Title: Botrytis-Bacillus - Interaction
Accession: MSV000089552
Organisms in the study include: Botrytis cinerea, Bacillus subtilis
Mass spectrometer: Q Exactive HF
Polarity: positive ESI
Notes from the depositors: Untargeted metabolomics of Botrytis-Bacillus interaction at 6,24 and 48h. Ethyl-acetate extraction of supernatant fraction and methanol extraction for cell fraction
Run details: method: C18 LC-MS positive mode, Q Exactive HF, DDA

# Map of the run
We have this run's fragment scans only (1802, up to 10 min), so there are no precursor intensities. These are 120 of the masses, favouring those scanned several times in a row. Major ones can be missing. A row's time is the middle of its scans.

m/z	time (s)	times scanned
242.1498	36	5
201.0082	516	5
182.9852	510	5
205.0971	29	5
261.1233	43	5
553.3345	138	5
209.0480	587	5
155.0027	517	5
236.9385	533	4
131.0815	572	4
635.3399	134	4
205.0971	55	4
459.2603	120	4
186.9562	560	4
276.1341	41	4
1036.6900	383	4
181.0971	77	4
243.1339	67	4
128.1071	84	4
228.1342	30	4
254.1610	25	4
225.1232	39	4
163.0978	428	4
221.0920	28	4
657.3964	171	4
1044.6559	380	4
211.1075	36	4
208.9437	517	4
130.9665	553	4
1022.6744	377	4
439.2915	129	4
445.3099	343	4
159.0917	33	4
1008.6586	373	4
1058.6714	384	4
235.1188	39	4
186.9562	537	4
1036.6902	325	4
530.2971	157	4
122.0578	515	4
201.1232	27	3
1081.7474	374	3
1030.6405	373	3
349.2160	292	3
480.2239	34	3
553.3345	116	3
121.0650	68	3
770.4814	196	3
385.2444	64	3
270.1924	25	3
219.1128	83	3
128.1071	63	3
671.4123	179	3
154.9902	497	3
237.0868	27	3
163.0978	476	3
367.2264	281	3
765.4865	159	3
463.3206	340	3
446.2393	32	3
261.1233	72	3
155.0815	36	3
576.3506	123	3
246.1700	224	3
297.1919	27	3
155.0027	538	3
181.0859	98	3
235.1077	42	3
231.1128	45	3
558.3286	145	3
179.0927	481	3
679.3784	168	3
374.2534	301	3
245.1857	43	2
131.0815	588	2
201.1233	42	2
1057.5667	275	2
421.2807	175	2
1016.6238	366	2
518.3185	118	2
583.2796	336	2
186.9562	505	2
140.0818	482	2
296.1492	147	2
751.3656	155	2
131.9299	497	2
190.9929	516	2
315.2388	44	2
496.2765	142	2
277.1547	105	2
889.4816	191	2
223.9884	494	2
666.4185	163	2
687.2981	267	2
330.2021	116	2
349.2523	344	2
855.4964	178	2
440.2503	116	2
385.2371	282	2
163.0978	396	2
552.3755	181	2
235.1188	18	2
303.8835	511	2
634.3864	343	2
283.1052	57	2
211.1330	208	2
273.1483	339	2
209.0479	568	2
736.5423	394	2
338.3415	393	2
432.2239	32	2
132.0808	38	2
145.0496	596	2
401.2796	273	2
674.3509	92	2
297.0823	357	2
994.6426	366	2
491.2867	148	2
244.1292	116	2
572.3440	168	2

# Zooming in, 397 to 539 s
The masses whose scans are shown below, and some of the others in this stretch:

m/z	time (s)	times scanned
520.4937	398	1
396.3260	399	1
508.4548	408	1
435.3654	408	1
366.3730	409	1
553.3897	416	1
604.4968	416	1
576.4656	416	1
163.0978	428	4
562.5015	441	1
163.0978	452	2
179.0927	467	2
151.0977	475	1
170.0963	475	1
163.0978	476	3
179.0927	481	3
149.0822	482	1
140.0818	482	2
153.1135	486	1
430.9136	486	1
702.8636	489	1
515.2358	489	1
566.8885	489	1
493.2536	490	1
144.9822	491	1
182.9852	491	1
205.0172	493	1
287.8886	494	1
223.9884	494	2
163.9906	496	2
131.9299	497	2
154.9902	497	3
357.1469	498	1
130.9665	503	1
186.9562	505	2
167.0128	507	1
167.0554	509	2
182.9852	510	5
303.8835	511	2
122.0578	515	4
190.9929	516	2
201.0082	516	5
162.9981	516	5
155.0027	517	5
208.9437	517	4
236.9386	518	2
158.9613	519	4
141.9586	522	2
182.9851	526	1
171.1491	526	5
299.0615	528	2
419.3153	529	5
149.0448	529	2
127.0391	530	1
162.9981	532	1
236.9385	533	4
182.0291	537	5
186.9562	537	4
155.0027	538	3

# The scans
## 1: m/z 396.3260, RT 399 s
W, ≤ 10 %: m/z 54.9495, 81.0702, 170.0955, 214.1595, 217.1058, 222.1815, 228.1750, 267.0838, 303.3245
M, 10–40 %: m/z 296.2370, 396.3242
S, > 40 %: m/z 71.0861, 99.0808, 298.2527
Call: Ion formula probably C27H42NO+. Estimated probability 0.60.
Annotated peaks: 396.3242 = C27H42NO+ precursor; 298.2527 = C21H32N+ (C6H10O lost); 296.2370 = C21H30N+ (C6H12O lost); 228.1750 = C16H22N+ (C11H20O lost); 214.1595 = C15H20N+ (C12H22O lost); 99.0808 = C6H11O+; 81.0702 = C6H9+; 71.0861 = C5H11+

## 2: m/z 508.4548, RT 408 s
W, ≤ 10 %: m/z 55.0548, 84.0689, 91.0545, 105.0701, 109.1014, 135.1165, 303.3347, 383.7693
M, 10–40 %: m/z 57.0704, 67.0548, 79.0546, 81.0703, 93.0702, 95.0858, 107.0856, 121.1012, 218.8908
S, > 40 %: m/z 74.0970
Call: Low-mass fragments fit 135.1165 C10H15+, 121.1012 C9H13+, 109.1014 C8H13+, 107.0856 C8H11+, 105.0701 C8H9+, 95.0858 C7H11+, 93.0702 C7H9+, 91.0545 C7H7+, 81.0703 C6H9+, 79.0546 C6H7+, 74.0970 C4H12N+, 67.0548 C5H7+, 57.0704 C4H9+. Candidate ion formulas, none certain: C32H62NOS+ 0.34.

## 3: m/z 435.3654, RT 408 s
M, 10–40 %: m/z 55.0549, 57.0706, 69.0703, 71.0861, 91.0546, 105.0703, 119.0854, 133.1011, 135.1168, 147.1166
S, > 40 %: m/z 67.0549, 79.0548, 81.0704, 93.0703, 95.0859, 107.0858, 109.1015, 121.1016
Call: Low-mass fragments fit 147.1166 C11H15+, 135.1168 C10H15+, 133.1011 C10H13+, 121.1016 C9H13+, 119.0854 C9H11+, 109.1015 C8H13+, 107.0858 C8H11+, 105.0703 C8H9+, 95.0859 C7H11+, 93.0703 C7H9+, 91.0546 C7H7+, 81.0704 C6H9+, 79.0548 C6H7+, 71.0861 C5H11+, 69.0703 C5H9+. Often a marker: 91.0546 (benzyl or tropylium); isomers are possible.

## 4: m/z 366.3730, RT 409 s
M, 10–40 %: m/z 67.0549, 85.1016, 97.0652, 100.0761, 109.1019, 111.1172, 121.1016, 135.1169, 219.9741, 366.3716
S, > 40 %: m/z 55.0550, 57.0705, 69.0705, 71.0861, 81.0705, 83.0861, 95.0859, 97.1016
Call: C24H48NO+; most likely C24H47NO as [M+H]+. No structure assigned. Estimated probability 0.95. Class: Fatty Acyls.
Annotated peaks: 366.3716 = C24H48NO+ precursor; 135.1169 = C10H15+; 121.1016 = C9H13+; 111.1172 = C8H15+; 109.1019 = C8H13+; 100.0761 = C5H10NO+; 97.1016 = C7H13+; 97.0652 = C6H9O+; 95.0859 = C7H11+; 85.1016 = C6H13+; 83.0861 = C6H11+; 81.0705 = C6H9+; 71.0861 = C5H11+; 69.0705 = C5H9+; 67.0549 = C5H7+; 57.0705 = C4H9+; 55.0550 = C4H7+

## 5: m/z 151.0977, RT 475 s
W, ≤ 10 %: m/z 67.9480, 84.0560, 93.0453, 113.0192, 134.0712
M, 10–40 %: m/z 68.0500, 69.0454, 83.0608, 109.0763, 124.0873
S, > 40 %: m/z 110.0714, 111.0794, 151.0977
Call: The ion is C7H11N4+. Estimated probability 0.99.
Annotated peaks: 151.0977 = C7H11N4+ precursor; 134.0712 = C7H8N3+ (NH3 lost); 124.0873 = C6H10N3+ (HCN lost); 110.0714 = C5H8N3+ (C2H3N lost); 109.0763 = C6H9N2+ (CH2N2 lost); 93.0453 = C5H5N2+ (C2H6N2 lost); 84.0560 = C3H6N3+ (C4H5N lost); 83.0608 = C4H7N2+ (C3H4N2 lost); 69.0454 = C3H5N2+ (C4H6N2 lost); 68.0500 = C4H6N+ (C3H5N3 lost)

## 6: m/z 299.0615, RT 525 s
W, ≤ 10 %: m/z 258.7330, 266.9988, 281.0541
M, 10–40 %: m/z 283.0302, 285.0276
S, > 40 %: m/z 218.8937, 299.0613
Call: Ion formula probably C12H16N2O3PS+. A better scan would help confirm this.

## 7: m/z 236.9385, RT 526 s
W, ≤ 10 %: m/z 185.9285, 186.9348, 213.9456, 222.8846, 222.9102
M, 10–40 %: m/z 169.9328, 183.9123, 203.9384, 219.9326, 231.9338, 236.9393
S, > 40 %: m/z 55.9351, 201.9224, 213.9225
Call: Likely inorganic or metal-containing ion. Estimated probability 0.80.

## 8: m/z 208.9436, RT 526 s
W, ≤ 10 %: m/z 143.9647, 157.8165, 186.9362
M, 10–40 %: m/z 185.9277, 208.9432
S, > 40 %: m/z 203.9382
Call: Likely inorganic or metal-containing ion. Estimated probability 0.80.

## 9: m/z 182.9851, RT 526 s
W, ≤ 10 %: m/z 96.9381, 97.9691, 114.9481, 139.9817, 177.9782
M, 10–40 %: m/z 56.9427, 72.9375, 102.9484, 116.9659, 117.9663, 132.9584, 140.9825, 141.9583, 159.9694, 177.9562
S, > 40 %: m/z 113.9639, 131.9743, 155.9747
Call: Likely inorganic or metal-containing ion. Estimated probability 0.80.

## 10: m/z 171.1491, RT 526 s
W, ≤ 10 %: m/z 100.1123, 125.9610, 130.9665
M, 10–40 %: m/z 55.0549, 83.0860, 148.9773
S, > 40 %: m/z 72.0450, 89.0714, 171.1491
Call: C9H19N2O+; most likely C9H18N2O as [M+H]+. No structure assigned. Estimated probability 0.90.
Annotated peaks: 171.1491 = C9H19N2O+ precursor; 100.1123 = C6H14N+ (C3H5NO lost); 89.0714 = C3H9N2O+ (C6H10 lost); 83.0860 = C6H11+ (C3H8N2O lost); 72.0450 = C3H6NO+ (C6H13N lost); 55.0549 = C4H7+ (C5H12N2O lost)
Chance of each structure for C9H18N2O [M+H]+: 3-Cyclohexyl-1,1-dimethylurea, CN(C)C(=O)NC1CCCCC1: 0.28; none of these: 0.72

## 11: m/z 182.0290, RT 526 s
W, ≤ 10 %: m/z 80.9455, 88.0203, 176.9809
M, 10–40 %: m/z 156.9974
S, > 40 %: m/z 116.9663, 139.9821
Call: Likely inorganic or metal-containing ion. Estimated probability 0.80.

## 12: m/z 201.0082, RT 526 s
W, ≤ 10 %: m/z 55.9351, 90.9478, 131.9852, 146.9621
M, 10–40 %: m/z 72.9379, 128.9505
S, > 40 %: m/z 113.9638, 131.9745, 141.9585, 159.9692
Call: Likely inorganic or metal-containing ion. Estimated probability 0.80.

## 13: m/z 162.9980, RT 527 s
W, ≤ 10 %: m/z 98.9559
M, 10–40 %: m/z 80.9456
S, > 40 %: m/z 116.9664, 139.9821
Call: Likely inorganic or metal-containing ion. Estimated probability 0.80.

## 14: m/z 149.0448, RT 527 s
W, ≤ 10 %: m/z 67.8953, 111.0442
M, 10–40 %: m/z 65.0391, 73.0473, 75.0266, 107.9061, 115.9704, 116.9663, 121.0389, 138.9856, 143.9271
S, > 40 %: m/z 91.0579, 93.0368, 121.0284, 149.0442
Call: Low-mass fragments fit 111.0442 C6H7O2+.

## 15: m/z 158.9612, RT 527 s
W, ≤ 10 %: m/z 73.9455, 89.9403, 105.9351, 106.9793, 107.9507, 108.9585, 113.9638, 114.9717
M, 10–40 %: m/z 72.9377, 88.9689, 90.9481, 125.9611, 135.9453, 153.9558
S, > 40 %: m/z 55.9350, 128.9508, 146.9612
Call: Likely inorganic or metal-containing ion. Estimated probability 0.80.

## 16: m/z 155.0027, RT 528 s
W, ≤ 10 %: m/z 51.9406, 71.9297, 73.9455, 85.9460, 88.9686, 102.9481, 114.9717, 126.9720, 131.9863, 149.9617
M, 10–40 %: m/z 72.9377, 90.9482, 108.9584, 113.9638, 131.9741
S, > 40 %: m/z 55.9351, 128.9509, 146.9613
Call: Likely inorganic or metal-containing ion. Estimated probability 0.80.

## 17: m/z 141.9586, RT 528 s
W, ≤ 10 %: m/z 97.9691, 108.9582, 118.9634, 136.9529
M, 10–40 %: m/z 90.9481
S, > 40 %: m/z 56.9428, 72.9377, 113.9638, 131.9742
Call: Likely inorganic or metal-containing ion. Estimated probability 0.80.

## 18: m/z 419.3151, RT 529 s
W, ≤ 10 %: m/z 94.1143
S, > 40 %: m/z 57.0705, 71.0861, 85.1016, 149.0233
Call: C26H43O4+; most likely C26H42O4 as [M+H]+. No structure assigned. Estimated probability 0.98. Class: Benzene and substituted derivatives.
Annotated peaks: 149.0233 = C8H5O3+; 85.1016 = C6H13+; 71.0861 = C5H11+; 57.0705 = C4H9+

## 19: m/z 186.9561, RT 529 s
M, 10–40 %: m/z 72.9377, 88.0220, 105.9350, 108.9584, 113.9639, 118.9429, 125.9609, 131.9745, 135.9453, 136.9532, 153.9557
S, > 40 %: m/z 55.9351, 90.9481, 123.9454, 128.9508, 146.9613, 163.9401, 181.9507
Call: Likely inorganic or metal-containing ion. Estimated probability 0.80.

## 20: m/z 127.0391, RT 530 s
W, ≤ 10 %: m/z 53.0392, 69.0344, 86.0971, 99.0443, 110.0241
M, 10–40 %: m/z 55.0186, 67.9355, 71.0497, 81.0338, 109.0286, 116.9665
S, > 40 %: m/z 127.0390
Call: Losses from the precursor: H2O to 109.0286, CO to 99.0443, CH2O2 to 81.0338, C2H2O3 to 53.0392. Low-mass fragments fit 109.0286 C6H5O2+, 99.0443 C5H7O2+, 81.0338 C5H5O+, 71.0497 C4H7O+.

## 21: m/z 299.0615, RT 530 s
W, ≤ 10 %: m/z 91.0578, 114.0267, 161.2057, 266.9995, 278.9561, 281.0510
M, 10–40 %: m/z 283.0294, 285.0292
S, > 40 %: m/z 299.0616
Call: Likely metal adduct ion. Estimated probability 0.52.

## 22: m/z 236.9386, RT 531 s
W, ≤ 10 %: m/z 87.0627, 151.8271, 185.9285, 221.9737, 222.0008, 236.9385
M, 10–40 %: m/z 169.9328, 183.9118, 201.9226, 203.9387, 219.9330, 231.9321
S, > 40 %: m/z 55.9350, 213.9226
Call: Likely inorganic or metal-containing ion. Estimated probability 0.80.

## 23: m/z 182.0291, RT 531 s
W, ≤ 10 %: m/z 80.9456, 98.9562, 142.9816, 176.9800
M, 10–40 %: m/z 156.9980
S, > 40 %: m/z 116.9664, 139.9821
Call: Likely inorganic or metal-containing ion. Estimated probability 0.80.

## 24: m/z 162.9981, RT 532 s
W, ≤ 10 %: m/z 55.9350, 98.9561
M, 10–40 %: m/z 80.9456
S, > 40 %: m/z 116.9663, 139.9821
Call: Likely inorganic or metal-containing ion. Estimated probability 0.80.

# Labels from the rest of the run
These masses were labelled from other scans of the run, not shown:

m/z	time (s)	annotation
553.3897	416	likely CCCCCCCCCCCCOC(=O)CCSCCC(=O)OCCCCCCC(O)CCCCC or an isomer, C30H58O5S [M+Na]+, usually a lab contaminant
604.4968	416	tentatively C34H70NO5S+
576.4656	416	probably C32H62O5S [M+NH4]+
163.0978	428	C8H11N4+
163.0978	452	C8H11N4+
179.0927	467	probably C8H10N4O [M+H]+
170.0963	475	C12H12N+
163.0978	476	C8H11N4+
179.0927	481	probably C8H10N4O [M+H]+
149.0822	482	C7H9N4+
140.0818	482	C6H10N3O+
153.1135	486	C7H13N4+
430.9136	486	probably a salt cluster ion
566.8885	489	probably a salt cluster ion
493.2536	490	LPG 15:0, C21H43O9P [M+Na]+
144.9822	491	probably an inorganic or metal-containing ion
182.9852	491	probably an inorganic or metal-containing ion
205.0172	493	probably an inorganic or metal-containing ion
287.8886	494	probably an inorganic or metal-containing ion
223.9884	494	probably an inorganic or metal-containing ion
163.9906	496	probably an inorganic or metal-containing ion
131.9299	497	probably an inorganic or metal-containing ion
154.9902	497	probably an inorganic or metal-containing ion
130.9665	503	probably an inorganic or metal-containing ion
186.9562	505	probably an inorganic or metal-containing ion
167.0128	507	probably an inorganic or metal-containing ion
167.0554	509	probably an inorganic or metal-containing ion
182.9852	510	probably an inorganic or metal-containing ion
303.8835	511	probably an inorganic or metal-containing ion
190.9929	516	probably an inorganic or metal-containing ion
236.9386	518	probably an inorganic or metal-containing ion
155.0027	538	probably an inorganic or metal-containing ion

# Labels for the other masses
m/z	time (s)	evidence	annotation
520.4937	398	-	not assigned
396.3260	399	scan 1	tentatively C27H42NO+
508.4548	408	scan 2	not assigned
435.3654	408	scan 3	not assigned
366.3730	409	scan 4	probably C24H47NO [M+H]+
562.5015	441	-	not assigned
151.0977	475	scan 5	C7H11N4+
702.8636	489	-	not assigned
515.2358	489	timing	probably [M+2Na-H]+ of the molecule that gives 493.2536 (LPG 15:0)
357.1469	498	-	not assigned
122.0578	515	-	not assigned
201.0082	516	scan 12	probably an inorganic or metal-containing ion
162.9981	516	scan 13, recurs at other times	probably an inorganic or metal-containing ion (perhaps background, or a peak's tail)
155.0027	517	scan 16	probably an inorganic or metal-containing ion
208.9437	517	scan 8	probably an inorganic or metal-containing ion
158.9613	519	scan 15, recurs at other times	probably an inorganic or metal-containing ion (perhaps background, or a peak's tail)
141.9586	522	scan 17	probably an inorganic or metal-containing ion
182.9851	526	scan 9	probably an inorganic or metal-containing ion
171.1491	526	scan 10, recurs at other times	probably C9H18N2O [M+H]+ (perhaps background, or a peak's tail)
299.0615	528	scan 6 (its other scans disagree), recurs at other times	tentatively C12H16N2O3PS+ (perhaps background, or a peak's tail)
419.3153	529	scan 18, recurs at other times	probably C26H42O4 [M+H]+ (perhaps background, or a peak's tail)
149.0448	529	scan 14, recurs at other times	not assigned (perhaps background, or a peak's tail)
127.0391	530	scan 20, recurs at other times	not assigned (perhaps background, or a peak's tail)
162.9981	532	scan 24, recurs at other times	probably an inorganic or metal-containing ion (perhaps background, or a peak's tail)
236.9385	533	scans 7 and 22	probably an inorganic or metal-containing ion
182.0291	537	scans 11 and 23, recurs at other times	probably an inorganic or metal-containing ion (perhaps background, or a peak's tail)
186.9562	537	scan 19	probably an inorganic or metal-containing ion

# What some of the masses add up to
- At 490 s, 2 masses probably come from one molecule, LPG 15:0 (C21H43O9P): 493.2536 [M+Na]+ and 515.2358 [M+2Na-H]+.